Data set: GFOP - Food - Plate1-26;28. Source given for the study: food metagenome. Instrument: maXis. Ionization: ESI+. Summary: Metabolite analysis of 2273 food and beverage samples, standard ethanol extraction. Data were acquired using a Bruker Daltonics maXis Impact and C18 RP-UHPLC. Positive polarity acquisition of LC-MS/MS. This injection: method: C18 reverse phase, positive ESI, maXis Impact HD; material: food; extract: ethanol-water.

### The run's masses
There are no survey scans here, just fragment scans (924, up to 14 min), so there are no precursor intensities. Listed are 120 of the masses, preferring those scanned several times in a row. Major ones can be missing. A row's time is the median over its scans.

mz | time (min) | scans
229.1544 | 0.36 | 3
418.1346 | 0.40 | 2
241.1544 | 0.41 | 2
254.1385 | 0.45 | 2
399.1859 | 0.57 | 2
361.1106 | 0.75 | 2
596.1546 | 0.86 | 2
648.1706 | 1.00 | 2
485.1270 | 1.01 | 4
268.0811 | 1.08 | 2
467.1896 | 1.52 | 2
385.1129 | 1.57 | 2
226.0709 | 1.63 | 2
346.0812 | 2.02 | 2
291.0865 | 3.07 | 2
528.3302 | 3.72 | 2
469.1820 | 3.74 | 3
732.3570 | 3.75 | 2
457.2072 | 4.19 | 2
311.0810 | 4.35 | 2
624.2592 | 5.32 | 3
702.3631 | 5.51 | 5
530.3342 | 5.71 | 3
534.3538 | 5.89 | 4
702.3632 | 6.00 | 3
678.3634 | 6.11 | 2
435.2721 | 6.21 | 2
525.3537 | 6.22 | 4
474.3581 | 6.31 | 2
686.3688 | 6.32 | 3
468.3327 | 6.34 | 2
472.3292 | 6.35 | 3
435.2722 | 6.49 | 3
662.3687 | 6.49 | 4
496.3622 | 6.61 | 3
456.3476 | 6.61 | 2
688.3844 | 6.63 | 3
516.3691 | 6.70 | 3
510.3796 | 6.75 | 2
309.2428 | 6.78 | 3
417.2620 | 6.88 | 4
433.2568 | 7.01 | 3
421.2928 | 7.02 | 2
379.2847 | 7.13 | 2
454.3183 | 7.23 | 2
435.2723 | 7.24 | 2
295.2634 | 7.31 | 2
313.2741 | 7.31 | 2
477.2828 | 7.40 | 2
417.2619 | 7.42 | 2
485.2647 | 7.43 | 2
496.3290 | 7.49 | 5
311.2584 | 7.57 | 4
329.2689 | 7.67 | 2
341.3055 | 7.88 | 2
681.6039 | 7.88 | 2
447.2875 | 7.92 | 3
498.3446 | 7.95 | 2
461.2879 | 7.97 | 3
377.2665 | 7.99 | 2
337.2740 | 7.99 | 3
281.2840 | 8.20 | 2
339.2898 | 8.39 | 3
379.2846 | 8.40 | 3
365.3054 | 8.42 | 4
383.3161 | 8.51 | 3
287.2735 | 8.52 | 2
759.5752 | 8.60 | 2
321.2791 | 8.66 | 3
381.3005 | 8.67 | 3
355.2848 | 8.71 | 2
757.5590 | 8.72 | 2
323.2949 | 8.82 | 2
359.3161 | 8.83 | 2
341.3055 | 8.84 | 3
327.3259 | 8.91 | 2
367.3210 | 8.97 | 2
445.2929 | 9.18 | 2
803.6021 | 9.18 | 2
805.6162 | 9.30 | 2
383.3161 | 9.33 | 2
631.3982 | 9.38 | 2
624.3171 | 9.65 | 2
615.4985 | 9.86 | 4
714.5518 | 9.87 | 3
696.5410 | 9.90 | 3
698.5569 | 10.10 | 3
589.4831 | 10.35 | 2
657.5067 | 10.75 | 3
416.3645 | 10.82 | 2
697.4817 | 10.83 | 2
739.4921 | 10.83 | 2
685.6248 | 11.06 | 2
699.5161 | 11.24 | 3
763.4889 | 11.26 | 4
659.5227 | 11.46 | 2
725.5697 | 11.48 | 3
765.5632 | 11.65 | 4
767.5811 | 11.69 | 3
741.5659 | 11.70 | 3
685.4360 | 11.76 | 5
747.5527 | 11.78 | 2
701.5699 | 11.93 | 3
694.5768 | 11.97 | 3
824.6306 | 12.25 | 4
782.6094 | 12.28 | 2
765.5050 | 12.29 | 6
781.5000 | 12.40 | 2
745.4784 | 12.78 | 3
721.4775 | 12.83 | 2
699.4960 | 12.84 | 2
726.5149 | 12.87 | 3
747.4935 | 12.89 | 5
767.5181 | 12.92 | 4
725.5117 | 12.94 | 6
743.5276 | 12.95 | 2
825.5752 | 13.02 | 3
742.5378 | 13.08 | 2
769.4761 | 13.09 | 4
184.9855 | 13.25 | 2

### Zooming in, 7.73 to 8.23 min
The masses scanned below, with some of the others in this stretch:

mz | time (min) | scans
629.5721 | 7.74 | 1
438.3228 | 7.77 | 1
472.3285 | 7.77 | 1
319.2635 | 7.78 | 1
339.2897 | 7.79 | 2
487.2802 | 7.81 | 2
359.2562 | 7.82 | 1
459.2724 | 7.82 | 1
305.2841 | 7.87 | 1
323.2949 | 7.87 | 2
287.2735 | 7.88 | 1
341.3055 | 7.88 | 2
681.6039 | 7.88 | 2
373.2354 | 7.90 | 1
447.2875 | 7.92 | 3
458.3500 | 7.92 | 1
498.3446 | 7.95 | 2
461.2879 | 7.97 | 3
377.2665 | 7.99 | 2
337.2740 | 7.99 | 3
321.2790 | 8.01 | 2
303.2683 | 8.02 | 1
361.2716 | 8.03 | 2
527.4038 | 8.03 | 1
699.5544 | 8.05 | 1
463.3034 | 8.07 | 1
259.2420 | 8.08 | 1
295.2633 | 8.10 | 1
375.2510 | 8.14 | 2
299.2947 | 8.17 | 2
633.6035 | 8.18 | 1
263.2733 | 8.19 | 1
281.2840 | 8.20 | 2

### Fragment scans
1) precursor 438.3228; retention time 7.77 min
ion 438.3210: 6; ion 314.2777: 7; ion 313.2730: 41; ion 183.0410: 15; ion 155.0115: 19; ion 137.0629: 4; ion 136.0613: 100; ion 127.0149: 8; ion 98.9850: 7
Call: Tentative composition C26H40N5O+.
Peak assignments: 136.0613: C5H6N5+ | 438.3210: precursor
Possible structures for C26H39N5O [M+H]+ (probability): Asmarine G, C=C1CCCC2C1(C)CCC(C)C2(C)CCC1(C)CCn2cnc3ncnc(c32)N1OC 38% | CONc1ncnc2ncn(CC=C(C)CCC=C(C)CCC=C(C)CCC=C(C)C)c12 13% | other 49%

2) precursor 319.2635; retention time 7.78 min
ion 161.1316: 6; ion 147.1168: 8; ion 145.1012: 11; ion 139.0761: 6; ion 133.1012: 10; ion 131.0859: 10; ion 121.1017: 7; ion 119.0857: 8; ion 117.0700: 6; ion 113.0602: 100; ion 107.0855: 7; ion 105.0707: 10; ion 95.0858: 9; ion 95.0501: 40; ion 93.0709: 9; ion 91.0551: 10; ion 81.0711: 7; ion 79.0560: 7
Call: The ion is C21H35O2+.
Peak assignments: 91.0551: C7H7+ | 93.0709: C7H9+ | 95.0501: C6H7O+ | 95.0858: C7H11+ | 105.0707: C8H9+ | 107.0855: C8H11+ | 113.0602: C6H9O2+ | 117.0700: C9H9+ | 119.0857: C9H11+ | 121.1017: C9H13+ | 131.0859: C10H11+ | 133.1012: C10H13+ | 139.0761: C8H11O2+ | 145.1012: C11H13+ | 147.1168: C11H15+

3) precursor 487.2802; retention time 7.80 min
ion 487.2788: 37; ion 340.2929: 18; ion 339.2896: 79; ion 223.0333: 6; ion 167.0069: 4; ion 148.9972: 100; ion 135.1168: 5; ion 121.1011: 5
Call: Likely formula C23H45O7P ([M+Na]+, ion C23H45NaO7P+). Likely class: Glycerophospholipids.
Peak assignments: 121.1011: C9H13+ | 135.1168: C10H15+ | 148.9972: C2H7NaO4P+ | 339.2896: C21H39O3+ | 487.2788: precursor
Possible structures for C23H45O7P [M+Na]+ (probability): CCCCCCCCC=CCCCCCCCC(=O)OCC(O)COP(=O)(O)OCC 45% | CCCCCCCCC=CCCCCCCCC(=O)OCC(O)COP(=O)(OC)OC 25% | other 30%

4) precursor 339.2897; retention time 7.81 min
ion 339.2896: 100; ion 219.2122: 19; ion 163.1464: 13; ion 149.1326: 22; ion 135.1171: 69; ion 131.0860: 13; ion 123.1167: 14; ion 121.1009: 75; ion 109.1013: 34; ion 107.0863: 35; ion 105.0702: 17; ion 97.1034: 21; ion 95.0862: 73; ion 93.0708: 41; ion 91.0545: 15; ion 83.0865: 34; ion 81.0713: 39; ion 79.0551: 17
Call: The ion is C21H39O3+. May be an in-source fragment.
Peak assignments: 79.0551: C6H7+ | 83.0865: C6H11+ | 91.0545: C7H7+ | 93.0708: C7H9+ | 95.0862: C7H11+ | 105.0702: C8H9+ | 107.0863: C8H11+ | 109.1013: C8H13+ | 121.1009: C9H13+ | 123.1167: C9H15+ | 131.0860: C10H11+ | 135.1171: C10H15+ | 149.1326: C11H17+ | 339.2896: precursor

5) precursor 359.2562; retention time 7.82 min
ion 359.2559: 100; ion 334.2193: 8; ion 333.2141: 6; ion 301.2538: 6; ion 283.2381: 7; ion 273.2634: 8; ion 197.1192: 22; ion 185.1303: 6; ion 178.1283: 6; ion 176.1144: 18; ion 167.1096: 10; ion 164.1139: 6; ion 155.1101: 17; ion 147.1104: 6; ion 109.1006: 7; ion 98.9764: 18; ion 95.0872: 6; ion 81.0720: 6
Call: The ion is C21H36NaO3+. Another ion of the same compound would help confirm this.

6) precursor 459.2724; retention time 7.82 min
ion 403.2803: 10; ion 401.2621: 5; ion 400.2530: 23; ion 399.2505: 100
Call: Likely formula C25H40O6 ([M+Na]+, ion C25H40NaO6+).
Peak assignments: 399.2505: C23H36NaO4+ (loss of C2H4O2)

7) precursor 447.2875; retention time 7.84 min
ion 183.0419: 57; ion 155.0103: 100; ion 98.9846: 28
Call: Tentative composition C23H44O6P+. Another ion of the same compound would help confirm this.
Peak assignments: 98.9846: H4O4P+ | 155.0103: C3H8O5P+ | 183.0419: C5H12O5P+

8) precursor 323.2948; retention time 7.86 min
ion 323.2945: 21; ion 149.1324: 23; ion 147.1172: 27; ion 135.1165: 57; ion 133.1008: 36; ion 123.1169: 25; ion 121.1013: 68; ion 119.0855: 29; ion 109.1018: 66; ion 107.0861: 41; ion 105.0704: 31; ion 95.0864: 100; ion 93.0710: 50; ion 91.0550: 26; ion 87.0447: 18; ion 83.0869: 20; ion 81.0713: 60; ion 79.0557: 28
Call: The ion is C21H39O2+.
Peak assignments: 87.0447: C4H7O2+ | 91.0550: C7H7+ | 93.0710: C7H9+ | 95.0864: C7H11+ | 105.0704: C8H9+ | 107.0861: C8H11+ | 109.1018: C8H13+ | 119.0855: C9H11+ | 121.1013: C9H13+ | 123.1169: C9H15+ | 133.1008: C10H13+ | 135.1165: C10H15+ | 147.1172: C11H15+ | 149.1324: C11H17+ | 323.2945: precursor

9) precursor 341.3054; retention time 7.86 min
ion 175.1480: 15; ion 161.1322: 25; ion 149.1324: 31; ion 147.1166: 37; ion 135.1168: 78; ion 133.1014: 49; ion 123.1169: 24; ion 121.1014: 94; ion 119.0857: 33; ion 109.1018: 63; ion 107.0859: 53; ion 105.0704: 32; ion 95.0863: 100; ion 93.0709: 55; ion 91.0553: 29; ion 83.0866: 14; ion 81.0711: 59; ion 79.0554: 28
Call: The ion is C21H41O3+.
Peak assignments: 83.0866: C6H11+ | 91.0553: C7H7+ | 93.0709: C7H9+ | 95.0863: C7H11+ | 105.0704: C8H9+ | 107.0859: C8H11+ | 109.1018: C8H13+ | 119.0857: C9H11+ | 121.1014: C9H13+ | 123.1169: C9H15+ | 133.1014: C10H13+ | 135.1168: C10H15+ | 147.1166: C11H15+ | 149.1324: C11H17+ | 161.1322: C12H17+ | 175.1480: C13H19+

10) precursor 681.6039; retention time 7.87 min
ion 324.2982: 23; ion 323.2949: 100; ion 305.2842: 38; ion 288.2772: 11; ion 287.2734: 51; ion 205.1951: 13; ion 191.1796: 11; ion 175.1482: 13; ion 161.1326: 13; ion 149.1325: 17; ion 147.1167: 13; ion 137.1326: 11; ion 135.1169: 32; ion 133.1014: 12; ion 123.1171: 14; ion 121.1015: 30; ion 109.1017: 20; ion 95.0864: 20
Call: The ion is C42H81O6+.
Peak assignments: 95.0864: C7H11+ | 109.1017: C8H13+ | 121.1015: C9H13+ | 123.1171: C9H15+ | 133.1014: C10H13+ | 135.1169: C10H15+ | 137.1326: C10H17+ | 147.1167: C11H15+ | 149.1325: C11H17+ | 161.1326: C12H17+ | 175.1482: C13H19+ | 191.1796: C14H23+ | 205.1951: C15H25+ | 287.2734: C21H35+ | 305.2842: C21H37O+ | 323.2949: C21H39O2+

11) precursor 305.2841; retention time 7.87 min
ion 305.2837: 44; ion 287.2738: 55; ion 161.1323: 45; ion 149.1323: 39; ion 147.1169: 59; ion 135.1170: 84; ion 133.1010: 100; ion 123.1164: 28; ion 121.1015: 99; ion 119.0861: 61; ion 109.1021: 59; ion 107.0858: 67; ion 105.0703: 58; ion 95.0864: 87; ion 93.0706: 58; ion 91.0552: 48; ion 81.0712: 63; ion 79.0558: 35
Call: The ion is C21H37O+.
Peak assignments: 91.0552: C7H7+ | 93.0706: C7H9+ | 95.0864: C7H11+ | 105.0703: C8H9+ | 107.0858: C8H11+ | 109.1021: C8H13+ | 119.0861: C9H11+ | 121.1015: C9H13+ | 123.1164: C9H15+ | 133.1010: C10H13+ | 135.1170: C10H15+ | 147.1169: C11H15+ | 149.1323: C11H17+ | 161.1323: C12H17+ | 287.2738: C21H35+ (loss of H2O) | 305.2837: precursor

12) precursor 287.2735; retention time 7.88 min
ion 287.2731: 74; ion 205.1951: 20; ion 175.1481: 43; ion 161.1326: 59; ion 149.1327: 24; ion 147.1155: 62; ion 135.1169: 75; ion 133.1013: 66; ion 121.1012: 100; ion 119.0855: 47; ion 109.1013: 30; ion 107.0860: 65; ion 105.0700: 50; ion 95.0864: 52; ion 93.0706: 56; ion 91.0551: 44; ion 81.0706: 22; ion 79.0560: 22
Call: The ion is C21H35+.
Peak assignments: 81.0706: C6H9+ | 91.0551: C7H7+ | 93.0706: C7H9+ | 95.0864: C7H11+ | 105.0700: C8H9+ | 107.0860: C8H11+ | 109.1013: C8H13+ | 119.0855: C9H11+ | 121.1012: C9H13+ | 133.1013: C10H13+ | 135.1169: C10H15+ | 149.1327: C11H17+ | 161.1326: C12H17+ | 175.1481: C13H19+ | 205.1951: C15H25+ (loss of C6H10) | 287.2731: precursor

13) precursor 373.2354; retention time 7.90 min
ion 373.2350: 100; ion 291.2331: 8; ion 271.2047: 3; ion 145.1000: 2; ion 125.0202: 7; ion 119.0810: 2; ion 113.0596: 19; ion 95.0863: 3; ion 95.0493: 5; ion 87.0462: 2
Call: Likely formula C21H34O4 ([M+Na]+, ion C21H34NaO4+).
Peak assignments: 95.0493: C6H7O+ | 95.0863: C7H11+ | 113.0596: C6H9O2+ | 271.2047: C17H28NaO+ | 291.2331: C19H31O2+ (loss of C2H3NaO2) | 373.2350: precursor

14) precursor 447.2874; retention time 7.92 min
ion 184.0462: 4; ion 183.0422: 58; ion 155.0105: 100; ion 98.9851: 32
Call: Tentative composition C23H44O6P+. Another ion of the same compound would help confirm this.
Peak assignments: 98.9851: H4O4P+ | 155.0105: C3H8O5P+ | 183.0422: C5H12O5P+

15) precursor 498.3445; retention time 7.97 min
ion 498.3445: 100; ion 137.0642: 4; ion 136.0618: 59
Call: Tentative composition C28H44N5O3+.
Peak assignments: 136.0618: C5H6N5+ | 498.3445: precursor

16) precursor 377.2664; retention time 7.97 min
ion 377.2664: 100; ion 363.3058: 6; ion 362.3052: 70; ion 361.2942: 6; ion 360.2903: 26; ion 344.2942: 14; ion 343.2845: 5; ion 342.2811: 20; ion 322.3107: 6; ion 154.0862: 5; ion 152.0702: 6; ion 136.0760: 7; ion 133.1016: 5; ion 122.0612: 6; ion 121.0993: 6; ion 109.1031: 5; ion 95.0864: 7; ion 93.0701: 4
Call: Tentative composition C21H38NaO4+. A better scan would help confirm this. Much of the strong signal is not assigned to this ion.

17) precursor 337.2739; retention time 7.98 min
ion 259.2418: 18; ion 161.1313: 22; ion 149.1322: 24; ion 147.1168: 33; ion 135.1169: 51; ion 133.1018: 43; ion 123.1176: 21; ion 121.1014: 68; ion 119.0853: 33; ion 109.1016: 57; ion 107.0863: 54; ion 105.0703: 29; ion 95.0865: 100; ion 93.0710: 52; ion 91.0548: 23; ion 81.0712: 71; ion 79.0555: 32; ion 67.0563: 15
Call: Likely formula C21H36O3 ([M+H]+, ion C21H37O3+).
Peak assignments: 91.0548: C7H7+ | 93.0710: C7H9+ | 95.0865: C7H11+ | 105.0703: C8H9+ | 107.0863: C8H11+ | 109.1016: C8H13+ | 119.0853: C9H11+ | 121.1014: C9H13+ | 123.1176: C9H15+ | 133.1018: C10H13+ | 135.1169: C10H15+ | 147.1168: C11H15+ | 149.1322: C11H17+ | 259.2418: C19H31+ (loss of C2H6O3)
Possible structures for C21H36O3 [M+H]+ (probability): Pregnanetriol, CC(O)C1(O)CCC2C3CCC4CC(O)CCC4(C)C3CCC21C 27% | 18-oxononadeca-11,13-dien-7-yl acetate, CCCCCCC(CCCC=CC=CCCCC(C)=O)OC(C)=O 7% | 18-oxononadeca-9,13-dien-5-yl acetate, CCCCC(CCCC=CCCC=CCCCC(C)=O)OC(C)=O 3% | other 63%

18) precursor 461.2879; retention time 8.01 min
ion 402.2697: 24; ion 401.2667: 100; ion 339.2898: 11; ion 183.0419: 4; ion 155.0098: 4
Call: Likely formula C25H42O6 ([M+Na]+, ion C25H42NaO6+).
Peak assignments: 339.2898: C21H39O3+ | 401.2667: C23H38NaO4+ (loss of C2H4O2)

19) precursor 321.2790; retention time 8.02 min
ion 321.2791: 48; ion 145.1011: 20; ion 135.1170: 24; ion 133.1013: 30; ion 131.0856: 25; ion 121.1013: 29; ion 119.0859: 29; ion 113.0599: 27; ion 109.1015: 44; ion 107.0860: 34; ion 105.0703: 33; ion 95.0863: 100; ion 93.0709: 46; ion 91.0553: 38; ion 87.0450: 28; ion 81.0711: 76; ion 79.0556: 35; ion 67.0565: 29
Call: The ion is C21H37O2+.
Peak assignments: 87.0450: C4H7O2+ | 91.0553: C7H7+ | 93.0709: C7H9+ | 95.0863: C7H11+ | 105.0703: C8H9+ | 107.0860: C8H11+ | 109.1015: C8H13+ | 113.0599: C6H9O2+ | 119.0859: C9H11+ | 121.1013: C9H13+ | 131.0856: C10H11+ | 133.1013: C10H13+ | 135.1170: C10H15+ | 145.1011: C11H13+ | 321.2791: precursor
Possible structures for C21H38O3 [M+H-H2O]+ (probability): 1,2-dihydroxyhenicosa-12,15-dien-4-one, CCCCCC=CCC=CCCCCCCCC(=O)CC(O)CO 10% | other 90%

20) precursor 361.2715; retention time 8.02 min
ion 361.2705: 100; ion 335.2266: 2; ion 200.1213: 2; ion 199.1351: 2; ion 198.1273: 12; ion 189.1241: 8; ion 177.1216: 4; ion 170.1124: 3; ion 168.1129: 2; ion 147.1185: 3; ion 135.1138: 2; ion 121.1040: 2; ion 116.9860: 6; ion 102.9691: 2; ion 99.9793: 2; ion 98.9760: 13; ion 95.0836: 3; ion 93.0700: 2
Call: By mass alone: 168.1129 C8H14N3O+, 93.0700 C7H9+. Formula: undetermined. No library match.

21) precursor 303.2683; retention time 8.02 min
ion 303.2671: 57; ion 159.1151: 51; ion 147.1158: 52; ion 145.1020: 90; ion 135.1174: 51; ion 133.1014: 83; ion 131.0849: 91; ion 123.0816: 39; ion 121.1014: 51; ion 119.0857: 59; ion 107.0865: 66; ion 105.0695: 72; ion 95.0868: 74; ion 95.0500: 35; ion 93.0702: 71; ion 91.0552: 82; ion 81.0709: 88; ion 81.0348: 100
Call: By mass alone: 145.1020 C11H13+, 135.1174 C10H15+, 133.1014 C10H13+, 121.1014 C9H13+, 119.0857 C9H11+, 105.0695 C8H9+, 95.0500 C6H7O+, 93.0702 C7H9+. Formula: undetermined. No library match.

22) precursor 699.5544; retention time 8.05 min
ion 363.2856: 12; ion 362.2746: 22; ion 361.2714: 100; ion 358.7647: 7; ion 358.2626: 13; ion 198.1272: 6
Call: Tentative composition C42H76NaO6+.
Peak assignments: 361.2714: C21H38NaO3+

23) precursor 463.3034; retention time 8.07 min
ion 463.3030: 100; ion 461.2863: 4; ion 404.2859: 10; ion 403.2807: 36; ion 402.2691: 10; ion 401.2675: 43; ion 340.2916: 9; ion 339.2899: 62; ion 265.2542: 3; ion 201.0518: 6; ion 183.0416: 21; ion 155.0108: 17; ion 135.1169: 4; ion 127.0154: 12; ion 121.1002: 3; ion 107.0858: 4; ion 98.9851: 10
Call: Likely formula C25H44O6 ([M+Na]+, ion C25H44NaO6+).
Peak assignments: 107.0858: C8H11+ | 135.1169: C10H15+ | 265.2542: C18H33O+ | 339.2899: C21H39O3+ | 401.2675: C23H38NaO4+ (loss of C2H6O2) | 463.3030: precursor

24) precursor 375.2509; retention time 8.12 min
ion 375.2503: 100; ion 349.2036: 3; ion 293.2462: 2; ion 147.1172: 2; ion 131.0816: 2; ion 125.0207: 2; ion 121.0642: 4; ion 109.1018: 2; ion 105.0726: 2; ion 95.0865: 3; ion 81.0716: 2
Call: Tentative composition C21H36NaO4+.
Peak assignments: 95.0865: C7H11+ | 109.1018: C8H13+ | 121.0642: C8H9O+ | 125.0207: C4H6NaO3+ | 147.1172: C11H15+ | 293.2462: C17H34NaO2+ (loss of C4H2O2) | 375.2503: precursor

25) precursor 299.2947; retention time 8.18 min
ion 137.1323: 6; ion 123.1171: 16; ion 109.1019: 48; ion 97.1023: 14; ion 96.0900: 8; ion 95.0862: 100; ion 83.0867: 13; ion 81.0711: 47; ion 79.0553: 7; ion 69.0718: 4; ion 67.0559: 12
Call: Likely formula C19H38O2 ([M+H]+, ion C19H39O2+). A better scan would help confirm this.
Peak assignments: 79.0553: C6H7+ | 95.0862: C7H11+ | 97.1023: C7H13+ | 109.1019: C8H13+ | 123.1171: C9H15+ | 137.1323: C10H17+
Possible structures for C19H38O2 [M+H]+ (probability): nonadec-10-ene-1,2-diol, CCCCCCCCC=CCCCCCCCC(O)CO 6% | 10-hydroxynonadecan-2-one, CCCCCCCCCC(O)CCCCCCCC(C)=O 4% | other 90%

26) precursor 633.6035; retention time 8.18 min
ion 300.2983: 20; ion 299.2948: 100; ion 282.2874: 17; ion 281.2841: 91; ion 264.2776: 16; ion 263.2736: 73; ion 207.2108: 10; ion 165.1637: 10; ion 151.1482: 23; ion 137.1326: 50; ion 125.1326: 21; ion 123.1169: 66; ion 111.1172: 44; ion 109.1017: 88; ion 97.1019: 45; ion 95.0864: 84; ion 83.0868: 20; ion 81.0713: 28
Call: By mass alone: 165.1637 C12H21+, 151.1482 C11H19+, 137.1326 C10H17+, 125.1326 C9H17+, 123.1169 C9H15+, 111.1172 C8H15+, 109.1017 C8H13+, 97.1019 C7H13+, 95.0864 C7H11+. Ranked ion formulas (unconfirmed): C39H77N4O2+, score 0.13. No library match.

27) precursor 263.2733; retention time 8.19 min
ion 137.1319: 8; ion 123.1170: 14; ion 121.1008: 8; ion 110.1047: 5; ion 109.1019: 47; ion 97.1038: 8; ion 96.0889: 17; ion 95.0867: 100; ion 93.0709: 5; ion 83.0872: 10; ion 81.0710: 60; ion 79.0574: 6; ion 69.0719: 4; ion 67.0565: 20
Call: Comes out with scan 25, and the two masses fit one molecule, C19H38O2, as [M+H]+ there and [M+H-2H2O]+ here. The ion is then C19H35+.
Peak assignments: 81.0710: C6H9+ | 93.0709: C7H9+ | 95.0867: C7H11+ | 109.1019: C8H13+ | 121.1008: C9H13+ | 123.1170: C9H15+ | 137.1319: C10H17+

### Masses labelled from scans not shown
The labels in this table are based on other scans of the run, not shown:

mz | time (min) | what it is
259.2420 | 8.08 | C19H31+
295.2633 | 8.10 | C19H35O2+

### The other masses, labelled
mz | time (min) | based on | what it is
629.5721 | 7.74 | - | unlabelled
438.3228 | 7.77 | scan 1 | tentatively C26H40N5O+
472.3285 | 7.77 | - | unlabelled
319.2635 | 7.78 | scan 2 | C21H35O2+
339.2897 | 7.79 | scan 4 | C21H39O3+
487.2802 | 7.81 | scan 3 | probably C23H45O7P [M+Na]+
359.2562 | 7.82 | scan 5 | probably C21H36NaO3+
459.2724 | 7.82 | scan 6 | probably C25H40O6 [M+Na]+
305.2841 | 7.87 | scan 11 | C21H37O+
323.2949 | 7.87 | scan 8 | C21H39O2+
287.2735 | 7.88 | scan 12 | C21H35+
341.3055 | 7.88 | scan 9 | C21H41O3+
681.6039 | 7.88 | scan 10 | C42H81O6+
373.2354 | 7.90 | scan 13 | probably C21H34O4 [M+Na]+
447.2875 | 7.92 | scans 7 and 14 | tentatively C23H44O6P+
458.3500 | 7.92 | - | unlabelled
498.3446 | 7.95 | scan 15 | tentatively C28H44N5O3+
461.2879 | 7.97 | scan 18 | probably C25H42O6 [M+Na]+
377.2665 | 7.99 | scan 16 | tentatively C21H38NaO4+ (the spectrum may be mixed)
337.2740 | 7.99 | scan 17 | probably C21H36O3 [M+H]+
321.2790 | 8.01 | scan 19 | C21H37O2+
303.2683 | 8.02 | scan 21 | unlabelled
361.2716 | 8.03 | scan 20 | unlabelled
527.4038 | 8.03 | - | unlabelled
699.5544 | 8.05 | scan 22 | tentatively C42H76NaO6+
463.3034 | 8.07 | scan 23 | probably C25H44O6 [M+Na]+
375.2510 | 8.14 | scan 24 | tentatively C21H36NaO4+
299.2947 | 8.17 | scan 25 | probably C19H38O2 [M+H]+
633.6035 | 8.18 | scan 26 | unlabelled
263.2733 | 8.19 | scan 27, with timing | probably [M+H-2H2O]+ of the molecule that gives 299.2947 (C19H38O2)
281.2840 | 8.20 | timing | probably [M+H-H2O]+ of the molecule that gives 299.2947 (C19H38O2)

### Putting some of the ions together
- At 8.17 min, 3 masses probably come from one molecule, C19H38O2: 299.2947 [M+H]+, 281.2840 [M+H-H2O]+ and 263.2733 [M+H-2H2O]+.